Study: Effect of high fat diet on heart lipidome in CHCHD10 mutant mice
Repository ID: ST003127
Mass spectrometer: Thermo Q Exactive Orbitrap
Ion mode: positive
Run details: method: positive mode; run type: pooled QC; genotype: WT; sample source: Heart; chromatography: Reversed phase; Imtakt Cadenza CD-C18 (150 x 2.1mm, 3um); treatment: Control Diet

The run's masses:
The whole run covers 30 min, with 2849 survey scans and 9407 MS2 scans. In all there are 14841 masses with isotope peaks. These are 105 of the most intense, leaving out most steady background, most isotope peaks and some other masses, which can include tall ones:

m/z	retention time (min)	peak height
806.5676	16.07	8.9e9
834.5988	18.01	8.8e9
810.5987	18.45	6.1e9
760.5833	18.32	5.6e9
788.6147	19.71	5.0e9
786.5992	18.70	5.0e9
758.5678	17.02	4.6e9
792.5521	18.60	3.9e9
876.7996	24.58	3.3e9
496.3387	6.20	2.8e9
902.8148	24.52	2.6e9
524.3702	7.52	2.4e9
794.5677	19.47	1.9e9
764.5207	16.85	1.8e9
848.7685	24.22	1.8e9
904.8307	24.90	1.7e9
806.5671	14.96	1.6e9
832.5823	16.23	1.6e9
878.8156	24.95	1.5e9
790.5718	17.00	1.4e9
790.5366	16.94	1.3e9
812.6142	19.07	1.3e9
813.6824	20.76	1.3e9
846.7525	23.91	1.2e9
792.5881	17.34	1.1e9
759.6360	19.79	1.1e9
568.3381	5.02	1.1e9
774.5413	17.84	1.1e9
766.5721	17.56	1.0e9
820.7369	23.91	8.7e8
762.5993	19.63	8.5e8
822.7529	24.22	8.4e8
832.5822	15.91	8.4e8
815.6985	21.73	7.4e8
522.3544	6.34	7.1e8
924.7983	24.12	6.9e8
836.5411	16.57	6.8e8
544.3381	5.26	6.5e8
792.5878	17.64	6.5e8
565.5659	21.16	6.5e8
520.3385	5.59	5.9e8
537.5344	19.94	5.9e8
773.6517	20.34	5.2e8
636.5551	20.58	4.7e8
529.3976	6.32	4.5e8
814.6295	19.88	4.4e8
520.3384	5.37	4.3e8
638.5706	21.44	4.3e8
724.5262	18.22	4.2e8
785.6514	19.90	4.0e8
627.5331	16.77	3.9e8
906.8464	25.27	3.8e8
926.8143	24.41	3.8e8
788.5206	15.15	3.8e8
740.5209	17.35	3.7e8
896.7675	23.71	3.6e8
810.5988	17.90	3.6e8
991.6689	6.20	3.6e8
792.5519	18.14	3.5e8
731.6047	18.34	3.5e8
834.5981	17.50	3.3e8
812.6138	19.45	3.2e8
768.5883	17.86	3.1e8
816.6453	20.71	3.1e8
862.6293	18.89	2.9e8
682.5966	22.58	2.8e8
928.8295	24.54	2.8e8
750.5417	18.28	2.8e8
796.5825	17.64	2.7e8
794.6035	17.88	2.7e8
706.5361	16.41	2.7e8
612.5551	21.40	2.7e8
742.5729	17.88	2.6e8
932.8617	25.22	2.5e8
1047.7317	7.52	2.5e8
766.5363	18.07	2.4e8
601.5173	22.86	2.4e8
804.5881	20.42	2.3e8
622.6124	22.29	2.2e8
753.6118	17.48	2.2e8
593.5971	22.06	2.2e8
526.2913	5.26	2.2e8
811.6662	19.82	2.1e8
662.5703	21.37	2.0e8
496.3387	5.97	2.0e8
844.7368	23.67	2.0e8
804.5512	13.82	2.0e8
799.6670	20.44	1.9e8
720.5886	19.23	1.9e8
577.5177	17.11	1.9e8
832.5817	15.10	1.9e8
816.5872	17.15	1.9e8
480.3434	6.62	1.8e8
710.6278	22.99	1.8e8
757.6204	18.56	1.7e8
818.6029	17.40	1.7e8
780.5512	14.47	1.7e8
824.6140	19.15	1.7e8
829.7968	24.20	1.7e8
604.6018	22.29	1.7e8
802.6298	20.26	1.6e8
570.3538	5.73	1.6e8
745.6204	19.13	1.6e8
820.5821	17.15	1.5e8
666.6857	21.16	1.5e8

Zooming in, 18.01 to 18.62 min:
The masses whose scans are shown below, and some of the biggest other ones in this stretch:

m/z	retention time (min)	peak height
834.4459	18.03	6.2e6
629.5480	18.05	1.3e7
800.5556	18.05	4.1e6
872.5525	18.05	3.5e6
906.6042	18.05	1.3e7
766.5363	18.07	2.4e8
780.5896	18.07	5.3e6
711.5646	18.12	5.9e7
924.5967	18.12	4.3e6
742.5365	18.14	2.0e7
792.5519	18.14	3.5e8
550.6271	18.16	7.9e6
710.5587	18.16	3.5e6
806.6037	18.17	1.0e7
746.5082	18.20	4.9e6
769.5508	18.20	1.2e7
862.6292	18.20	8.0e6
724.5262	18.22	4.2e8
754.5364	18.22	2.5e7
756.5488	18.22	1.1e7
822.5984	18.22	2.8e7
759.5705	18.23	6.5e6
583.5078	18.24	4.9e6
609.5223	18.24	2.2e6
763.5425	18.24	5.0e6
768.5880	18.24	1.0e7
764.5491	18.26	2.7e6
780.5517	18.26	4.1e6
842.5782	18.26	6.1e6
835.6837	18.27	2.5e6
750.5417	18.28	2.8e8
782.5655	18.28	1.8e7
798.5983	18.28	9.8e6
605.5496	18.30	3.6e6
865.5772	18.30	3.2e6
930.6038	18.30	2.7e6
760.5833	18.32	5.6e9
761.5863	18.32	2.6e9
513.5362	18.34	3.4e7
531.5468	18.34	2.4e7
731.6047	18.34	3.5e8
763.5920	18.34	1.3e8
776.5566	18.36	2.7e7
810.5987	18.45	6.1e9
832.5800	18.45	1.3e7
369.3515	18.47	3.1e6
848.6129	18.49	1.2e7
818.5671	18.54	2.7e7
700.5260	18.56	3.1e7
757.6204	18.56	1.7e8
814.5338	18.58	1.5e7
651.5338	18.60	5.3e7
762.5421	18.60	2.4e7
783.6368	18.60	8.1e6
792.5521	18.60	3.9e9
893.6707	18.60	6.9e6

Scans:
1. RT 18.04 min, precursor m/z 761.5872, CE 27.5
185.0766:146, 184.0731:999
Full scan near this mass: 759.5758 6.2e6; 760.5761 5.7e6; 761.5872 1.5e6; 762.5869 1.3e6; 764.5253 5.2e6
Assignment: Likely the lipid PC 34:1 (C42H82NO8P, [M+H]+). What was isolated is the M+1 isotope of that ion.

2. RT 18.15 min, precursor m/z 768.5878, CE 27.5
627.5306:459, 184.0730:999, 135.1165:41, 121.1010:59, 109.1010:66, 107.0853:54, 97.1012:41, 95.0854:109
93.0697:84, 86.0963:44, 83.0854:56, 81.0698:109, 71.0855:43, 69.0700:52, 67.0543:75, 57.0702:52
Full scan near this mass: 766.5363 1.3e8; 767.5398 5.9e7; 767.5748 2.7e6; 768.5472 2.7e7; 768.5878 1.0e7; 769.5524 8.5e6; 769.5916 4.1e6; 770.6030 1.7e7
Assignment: Ion formula probably C44H83NO7P+. The spectrum may be mixed.
Fragment ions:
  57.0702 = C4H9+
  67.0543 = C5H7+
  69.0700 = C5H9+
  71.0855 = C5H11+
  81.0698 = C6H9+
  83.0854 = C6H11+
  86.0963 = C5H12N+
  93.0697 = C7H9+
  95.0854 = C7H11+
  97.1012 = C7H13+
  107.0853 = C8H11+
  109.1010 = C8H13+
  121.1010 = C9H13+
  135.1165 = C10H15+

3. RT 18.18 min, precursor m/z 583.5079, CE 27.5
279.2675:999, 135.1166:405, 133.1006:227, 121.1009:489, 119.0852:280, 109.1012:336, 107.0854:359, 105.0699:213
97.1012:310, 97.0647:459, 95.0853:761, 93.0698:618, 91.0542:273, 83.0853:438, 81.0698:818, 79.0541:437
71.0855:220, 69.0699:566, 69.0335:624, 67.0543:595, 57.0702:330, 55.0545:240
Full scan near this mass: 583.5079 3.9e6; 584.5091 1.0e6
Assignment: Level 4: C39H66O3 | [M+H]+.
Fragment ions:
  55.0545 = C4H7+
  57.0702 = C4H9+
  67.0543 = C5H7+
  69.0335 = C4H5O+
  69.0699 = C5H9+
  71.0855 = C5H11+
  79.0541 = C6H7+
  81.0698 = C6H9+
  83.0853 = C6H11+
  91.0542 = C7H7+
  93.0698 = C7H9+
  95.0853 = C7H11+
  97.0647 = C6H9O+
  97.1012 = C7H13+
  105.0699 = C8H9+
  107.0854 = C8H11+
  109.1012 = C8H13+
  119.0852 = C9H11+
  121.1009 = C9H13+
  133.1006 = C10H13+
  135.1166 = C10H15+
  279.2675 = C19H35O+

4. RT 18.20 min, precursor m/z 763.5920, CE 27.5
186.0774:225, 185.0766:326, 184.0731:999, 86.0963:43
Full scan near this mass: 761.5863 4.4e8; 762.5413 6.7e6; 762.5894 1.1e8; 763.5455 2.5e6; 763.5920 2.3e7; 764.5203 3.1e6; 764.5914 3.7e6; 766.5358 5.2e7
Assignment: Ion formula probably C41H84N2O8P+.
Fragment ions:
  86.0963 = C5H12N+

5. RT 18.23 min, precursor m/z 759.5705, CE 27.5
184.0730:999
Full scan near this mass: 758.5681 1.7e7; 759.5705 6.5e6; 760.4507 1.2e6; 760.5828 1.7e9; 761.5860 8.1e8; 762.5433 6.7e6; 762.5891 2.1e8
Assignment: Tentatively the lipid PC 34:2 (C42H80NO8P, [M+H]+). What was isolated is the M+1 isotope of that ion.

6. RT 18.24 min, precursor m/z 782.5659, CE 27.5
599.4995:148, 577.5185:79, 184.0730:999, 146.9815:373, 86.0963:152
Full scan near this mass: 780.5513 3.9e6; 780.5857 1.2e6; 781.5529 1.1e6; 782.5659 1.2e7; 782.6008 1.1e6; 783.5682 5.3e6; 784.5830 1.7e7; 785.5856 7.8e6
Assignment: The ion is C42H82NNaO8P+.
Fragment ions:
  86.0963 = C5H12N+
  146.9815 = C2H5NaO4P+
  577.5185 = C37H69O4+
  599.4995 = C37H68NaO4+

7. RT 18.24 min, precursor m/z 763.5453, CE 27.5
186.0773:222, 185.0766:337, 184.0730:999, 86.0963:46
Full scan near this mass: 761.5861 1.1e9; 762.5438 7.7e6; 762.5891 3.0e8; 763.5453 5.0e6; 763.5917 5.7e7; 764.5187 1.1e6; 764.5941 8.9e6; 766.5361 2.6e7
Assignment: Ion formula probably C44H77NO7P+. What was isolated is the M+1 isotope of that ion. The spectrum may be mixed.

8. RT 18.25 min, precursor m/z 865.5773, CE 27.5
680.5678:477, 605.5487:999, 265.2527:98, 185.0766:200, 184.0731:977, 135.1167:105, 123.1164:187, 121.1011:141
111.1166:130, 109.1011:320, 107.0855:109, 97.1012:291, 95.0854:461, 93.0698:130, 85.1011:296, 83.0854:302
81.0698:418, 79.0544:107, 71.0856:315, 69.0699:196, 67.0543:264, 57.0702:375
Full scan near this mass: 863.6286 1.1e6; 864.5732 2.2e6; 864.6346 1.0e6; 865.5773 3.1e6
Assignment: By mass alone: 135.1167 C10H15+, 123.1164 C9H15+, 121.1011 C9H13+, 111.1166 C8H15+, 109.1011 C8H13+, 107.0855 C8H11+, 97.1012 C7H13+, 95.0854 C7H11+, 93.0698 C7H9+, 85.1011 C6H13+, 83.0854 C6H11+, 81.0698 C6H9+, 79.0544 C6H7+, 71.0856 C5H11+, 69.0699 C5H9+, 67.0543 C5H7+, 57.0702 C4H9+. Formula: undetermined. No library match.

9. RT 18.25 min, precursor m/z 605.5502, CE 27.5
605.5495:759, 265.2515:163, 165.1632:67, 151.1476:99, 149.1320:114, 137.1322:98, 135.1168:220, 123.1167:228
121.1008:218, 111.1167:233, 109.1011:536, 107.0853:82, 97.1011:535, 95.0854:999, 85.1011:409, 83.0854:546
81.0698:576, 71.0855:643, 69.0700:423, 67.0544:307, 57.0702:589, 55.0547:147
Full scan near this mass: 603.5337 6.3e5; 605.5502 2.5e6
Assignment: The ion is C39H73O4+. Likely class: Glycerolipids.
Fragment ions:
  55.0547 = C4H7+
  57.0702 = C4H9+
  67.0544 = C5H7+
  69.0700 = C5H9+
  71.0855 = C5H11+
  81.0698 = C6H9+
  83.0854 = C6H11+
  85.1011 = C6H13+
  95.0854 = C7H11+
  97.1011 = C7H13+
  107.0853 = C8H11+
  109.1011 = C8H13+
  111.1167 = C8H15+
  121.1008 = C9H13+
  123.1167 = C9H15+
  135.1168 = C10H15+
  137.1322 = C10H17+
  149.1320 = C11H17+
  151.1476 = C11H19+
  165.1632 = C12H21+
  265.2515 = C18H33O+
  605.5495 = C39H73O4+ (precursor)

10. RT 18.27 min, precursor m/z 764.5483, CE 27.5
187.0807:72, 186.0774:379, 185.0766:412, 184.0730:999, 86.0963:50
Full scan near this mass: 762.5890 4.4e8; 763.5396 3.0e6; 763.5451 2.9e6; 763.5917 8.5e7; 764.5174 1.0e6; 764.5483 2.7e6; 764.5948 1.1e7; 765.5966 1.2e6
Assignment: Ion formula probably C44H77NO7P+. What was isolated is the M+2 isotope of that ion. The spectrum may be mixed.

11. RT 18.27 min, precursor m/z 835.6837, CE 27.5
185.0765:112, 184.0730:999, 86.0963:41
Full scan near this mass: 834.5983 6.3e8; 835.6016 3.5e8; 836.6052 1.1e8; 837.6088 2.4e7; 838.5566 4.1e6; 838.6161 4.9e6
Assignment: The ion is C46H96N2O8P+. Likely class: Glycerophospholipids.
Fragment ions:
  86.0963 = C5H12N+

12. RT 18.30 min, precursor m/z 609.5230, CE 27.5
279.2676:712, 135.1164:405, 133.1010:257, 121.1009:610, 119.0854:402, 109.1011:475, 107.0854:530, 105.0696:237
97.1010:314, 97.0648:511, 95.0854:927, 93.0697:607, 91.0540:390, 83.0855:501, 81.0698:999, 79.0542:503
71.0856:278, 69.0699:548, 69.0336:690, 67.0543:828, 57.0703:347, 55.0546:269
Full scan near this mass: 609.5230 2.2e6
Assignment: Ion formula probably C41H69O3+. Another ion of the same compound would help confirm this.
Fragment ions:
  55.0546 = C4H7+
  57.0703 = C4H9+
  67.0543 = C5H7+
  69.0336 = C4H5O+
  69.0699 = C5H9+
  71.0856 = C5H11+
  79.0542 = C6H7+
  81.0698 = C6H9+
  83.0855 = C6H11+
  91.0540 = C7H7+
  93.0697 = C7H9+
  95.0854 = C7H11+
  97.0648 = C6H9O+
  97.1010 = C7H13+
  105.0696 = C8H9+
  107.0854 = C8H11+
  109.1011 = C8H13+
  119.0854 = C9H11+
  121.1009 = C9H13+
  133.1010 = C10H13+
  135.1164 = C10H15+
  279.2676 = C19H35O+

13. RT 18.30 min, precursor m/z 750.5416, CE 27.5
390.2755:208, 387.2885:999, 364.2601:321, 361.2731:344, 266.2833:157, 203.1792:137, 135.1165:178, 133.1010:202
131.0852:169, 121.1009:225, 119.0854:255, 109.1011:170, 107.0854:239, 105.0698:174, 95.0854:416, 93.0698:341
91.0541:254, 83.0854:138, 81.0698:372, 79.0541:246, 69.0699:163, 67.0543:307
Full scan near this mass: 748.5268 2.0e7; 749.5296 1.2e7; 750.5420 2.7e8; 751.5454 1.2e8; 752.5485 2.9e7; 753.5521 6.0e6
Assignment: The ion is C43H77NO7P+. Likely class: Glycerophospholipids.
Fragment ions:
  67.0543 = C5H7+
  69.0699 = C5H9+
  79.0541 = C6H7+
  81.0698 = C6H9+
  83.0854 = C6H11+
  91.0541 = C7H7+
  93.0698 = C7H9+
  95.0854 = C7H11+
  105.0698 = C8H9+
  107.0854 = C8H11+
  109.1011 = C8H13+
  119.0854 = C9H11+
  121.1009 = C9H13+
  131.0852 = C10H11+
  133.1010 = C10H13+
  135.1165 = C10H15+
  203.1792 = C15H23+
  266.2833 = C18H36N+
  361.2731 = C23H37O3+
  364.2601 = C18H39NO4P+
  387.2885 = C25H39O3+
  390.2755 = C20H41NO4P+

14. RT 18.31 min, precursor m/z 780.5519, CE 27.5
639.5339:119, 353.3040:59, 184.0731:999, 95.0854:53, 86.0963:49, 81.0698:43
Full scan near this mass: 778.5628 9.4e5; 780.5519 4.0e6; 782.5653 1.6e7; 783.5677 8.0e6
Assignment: Ion formula probably C42H80NNaO8P+. Another ion of the same compound would help confirm this.
Fragment ions:
  81.0698 = C6H9+
  86.0963 = C5H12N+
  95.0854 = C7H11+
  353.3040 = C22H41O3+

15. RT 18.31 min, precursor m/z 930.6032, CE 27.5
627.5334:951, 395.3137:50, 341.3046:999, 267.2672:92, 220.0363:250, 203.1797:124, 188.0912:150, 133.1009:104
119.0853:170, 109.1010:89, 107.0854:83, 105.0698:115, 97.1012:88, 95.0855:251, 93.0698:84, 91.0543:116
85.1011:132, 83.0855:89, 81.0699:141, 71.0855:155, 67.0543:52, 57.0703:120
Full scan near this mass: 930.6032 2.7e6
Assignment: Ion C49H89NO13P+, likely [M+H]+ of C49H88NO13P; structure open.
Fragment ions:
  57.0703 = C4H9+
  67.0543 = C5H7+
  71.0855 = C5H11+
  81.0699 = C6H9+
  83.0855 = C6H11+
  85.1011 = C6H13+
  91.0543 = C7H7+
  93.0698 = C7H9+
  95.0855 = C7H11+
  97.1012 = C7H13+
  105.0698 = C8H9+
  107.0854 = C8H11+
  109.1010 = C8H13+
  119.0853 = C9H11+
  133.1009 = C10H13+
  188.0912 = C8H14NO4+
  203.1797 = C15H23+
  220.0363 = C7H11NO5P+
  267.2672 = C18H35O+
  341.3046 = C21H41O3+
  395.3137 = C24H43O4+
  627.5334 = C41H71O4+
Ranked candidates for C49H88NO13P [M+H]+:
  CCCCCC=CCC=CCC=CCC=CCCCC(=O)OC(COC(=O)CCCCCCCCCCCCCCCCC)COP(=O)(O)OCCNCC1(O)OCC(O)C(O)C1O (0.48)
  something else (0.52)

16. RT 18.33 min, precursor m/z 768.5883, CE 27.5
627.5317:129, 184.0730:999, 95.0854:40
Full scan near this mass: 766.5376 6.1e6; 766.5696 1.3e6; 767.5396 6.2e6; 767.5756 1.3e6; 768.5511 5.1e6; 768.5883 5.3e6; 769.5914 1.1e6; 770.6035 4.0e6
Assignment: [M+H]+ of PC O-36:4, C44H82NO7P (rule-based lipid annotation). Sum composition; the individual chains are not resolved.
Fragment ions:
  95.0854 = C7H11+
  627.5317 = C41H71O4+

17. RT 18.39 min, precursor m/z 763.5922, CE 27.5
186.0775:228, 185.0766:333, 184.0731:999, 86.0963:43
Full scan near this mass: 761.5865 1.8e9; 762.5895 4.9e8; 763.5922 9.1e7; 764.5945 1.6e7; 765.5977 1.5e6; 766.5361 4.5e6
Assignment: Ion formula probably C41H84N2O8P+.
Fragment ions:
  86.0963 = C5H12N+

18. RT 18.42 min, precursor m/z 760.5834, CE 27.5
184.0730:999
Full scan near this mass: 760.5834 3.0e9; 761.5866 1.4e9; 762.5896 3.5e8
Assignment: Ion C42H83NO8P+, likely [M+H]+ of C42H82NO8P; structure open.

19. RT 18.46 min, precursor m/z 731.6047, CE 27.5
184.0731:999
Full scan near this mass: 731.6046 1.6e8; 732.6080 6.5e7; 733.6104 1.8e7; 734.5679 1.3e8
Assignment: The ion is C41H84N2O6P+.

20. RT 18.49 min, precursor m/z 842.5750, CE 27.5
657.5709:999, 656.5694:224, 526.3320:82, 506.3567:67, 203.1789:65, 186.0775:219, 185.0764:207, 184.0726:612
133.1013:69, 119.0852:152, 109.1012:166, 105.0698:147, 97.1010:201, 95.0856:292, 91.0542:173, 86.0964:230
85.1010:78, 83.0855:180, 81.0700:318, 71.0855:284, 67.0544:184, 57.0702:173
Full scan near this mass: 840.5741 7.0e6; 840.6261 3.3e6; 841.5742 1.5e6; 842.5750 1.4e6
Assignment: By mass alone: 133.1013 C10H13+, 119.0852 C9H11+, 109.1012 C8H13+, 105.0698 C8H9+, 97.1010 C7H13+, 95.0856 C7H11+, 91.0542 C7H7+, 86.0964 C5H12N+, 85.1010 C6H13+, 83.0855 C6H11+, 81.0700 C6H9+, 71.0855 C5H11+, 67.0544 C5H7+, 57.0702 C4H9+. Often a marker: 91.0542 (benzyl or tropylium); isomers are possible. Formula: undetermined. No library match.

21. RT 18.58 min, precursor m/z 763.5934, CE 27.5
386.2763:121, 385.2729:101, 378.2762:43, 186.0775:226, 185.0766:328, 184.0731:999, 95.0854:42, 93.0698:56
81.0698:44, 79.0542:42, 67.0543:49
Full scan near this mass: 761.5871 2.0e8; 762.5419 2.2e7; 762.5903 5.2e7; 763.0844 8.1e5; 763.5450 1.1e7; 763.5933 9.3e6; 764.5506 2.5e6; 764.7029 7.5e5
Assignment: Ion formula probably C41H84N2O8P+. The spectrum may be mixed.
Fragment ions:
  67.0543 = C5H7+
  79.0542 = C6H7+
  81.0698 = C6H9+
  93.0698 = C7H9+
  95.0854 = C7H11+
  378.2762 = C19H41NO4P+
  385.2729 = C25H37O3+

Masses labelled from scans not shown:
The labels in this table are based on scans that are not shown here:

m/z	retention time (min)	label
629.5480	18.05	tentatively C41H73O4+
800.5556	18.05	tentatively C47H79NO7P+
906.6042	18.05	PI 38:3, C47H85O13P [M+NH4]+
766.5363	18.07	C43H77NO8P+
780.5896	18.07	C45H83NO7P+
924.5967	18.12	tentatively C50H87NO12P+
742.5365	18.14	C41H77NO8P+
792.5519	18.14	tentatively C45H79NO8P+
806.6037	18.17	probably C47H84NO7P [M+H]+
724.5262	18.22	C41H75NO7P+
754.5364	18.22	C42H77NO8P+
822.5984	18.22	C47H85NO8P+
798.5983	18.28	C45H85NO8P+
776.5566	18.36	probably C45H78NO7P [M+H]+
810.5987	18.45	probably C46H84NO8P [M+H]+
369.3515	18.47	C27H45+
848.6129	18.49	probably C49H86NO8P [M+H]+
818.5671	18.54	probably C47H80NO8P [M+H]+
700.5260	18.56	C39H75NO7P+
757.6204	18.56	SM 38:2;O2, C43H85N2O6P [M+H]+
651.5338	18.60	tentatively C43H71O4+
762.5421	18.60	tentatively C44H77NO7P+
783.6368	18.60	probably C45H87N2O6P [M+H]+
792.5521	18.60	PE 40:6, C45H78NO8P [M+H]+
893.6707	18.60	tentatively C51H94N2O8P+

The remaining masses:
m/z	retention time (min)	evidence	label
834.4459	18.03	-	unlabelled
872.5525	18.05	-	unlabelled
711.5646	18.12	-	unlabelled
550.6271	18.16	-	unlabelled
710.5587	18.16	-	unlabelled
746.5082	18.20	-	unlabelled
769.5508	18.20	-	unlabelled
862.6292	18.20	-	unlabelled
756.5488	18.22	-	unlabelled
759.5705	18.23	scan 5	perhaps an isotope peak of C42H81NO8P+
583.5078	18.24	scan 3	probably C39H66O3 [M+H]+
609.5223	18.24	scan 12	tentatively C41H69O3+
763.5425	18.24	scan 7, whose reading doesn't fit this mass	unlabelled
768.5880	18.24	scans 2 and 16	PC O-36:4, C44H82NO7P [M+H]+
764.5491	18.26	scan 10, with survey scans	probably an isotope peak of 763.5425
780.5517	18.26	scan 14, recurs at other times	tentatively C42H80NNaO8P+ (perhaps background, or a peak's tail)
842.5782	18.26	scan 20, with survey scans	probably an isotope peak of 840.5724
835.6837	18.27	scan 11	C46H96N2O8P+
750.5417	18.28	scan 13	C43H77NO7P+
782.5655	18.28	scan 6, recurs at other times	C42H82NNaO8P+ (perhaps background, or a peak's tail)
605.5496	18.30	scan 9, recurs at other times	C39H73O4+ (perhaps background, or a peak's tail)
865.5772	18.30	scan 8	unlabelled
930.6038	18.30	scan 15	probably C49H88NO13P [M+H]+
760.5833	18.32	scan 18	probably C42H82NO8P [M+H]+
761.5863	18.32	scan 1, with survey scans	probably an isotope peak of 760.5833
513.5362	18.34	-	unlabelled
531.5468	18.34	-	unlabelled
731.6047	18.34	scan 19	C41H84N2O6P+
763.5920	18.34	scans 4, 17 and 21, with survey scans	probably an isotope peak of 760.5833, and not the ion that its scan alone suggests
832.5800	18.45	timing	probably [M+Na]+ of the molecule that gives 810.5987 (C46H84NO8P)
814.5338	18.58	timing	probably [M+Na]+ of the molecule that gives 792.5521 (PE 40:6)

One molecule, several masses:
- At 18.45 min, 2 masses probably come from one molecule, C46H84NO8P: 810.5987 [M+H]+ and 832.5800 [M+Na]+.
- At 18.60 min, 2 masses probably come from one molecule, PE 40:6 (C45H78NO8P): 792.5521 [M+H]+ and 814.5338 [M+Na]+.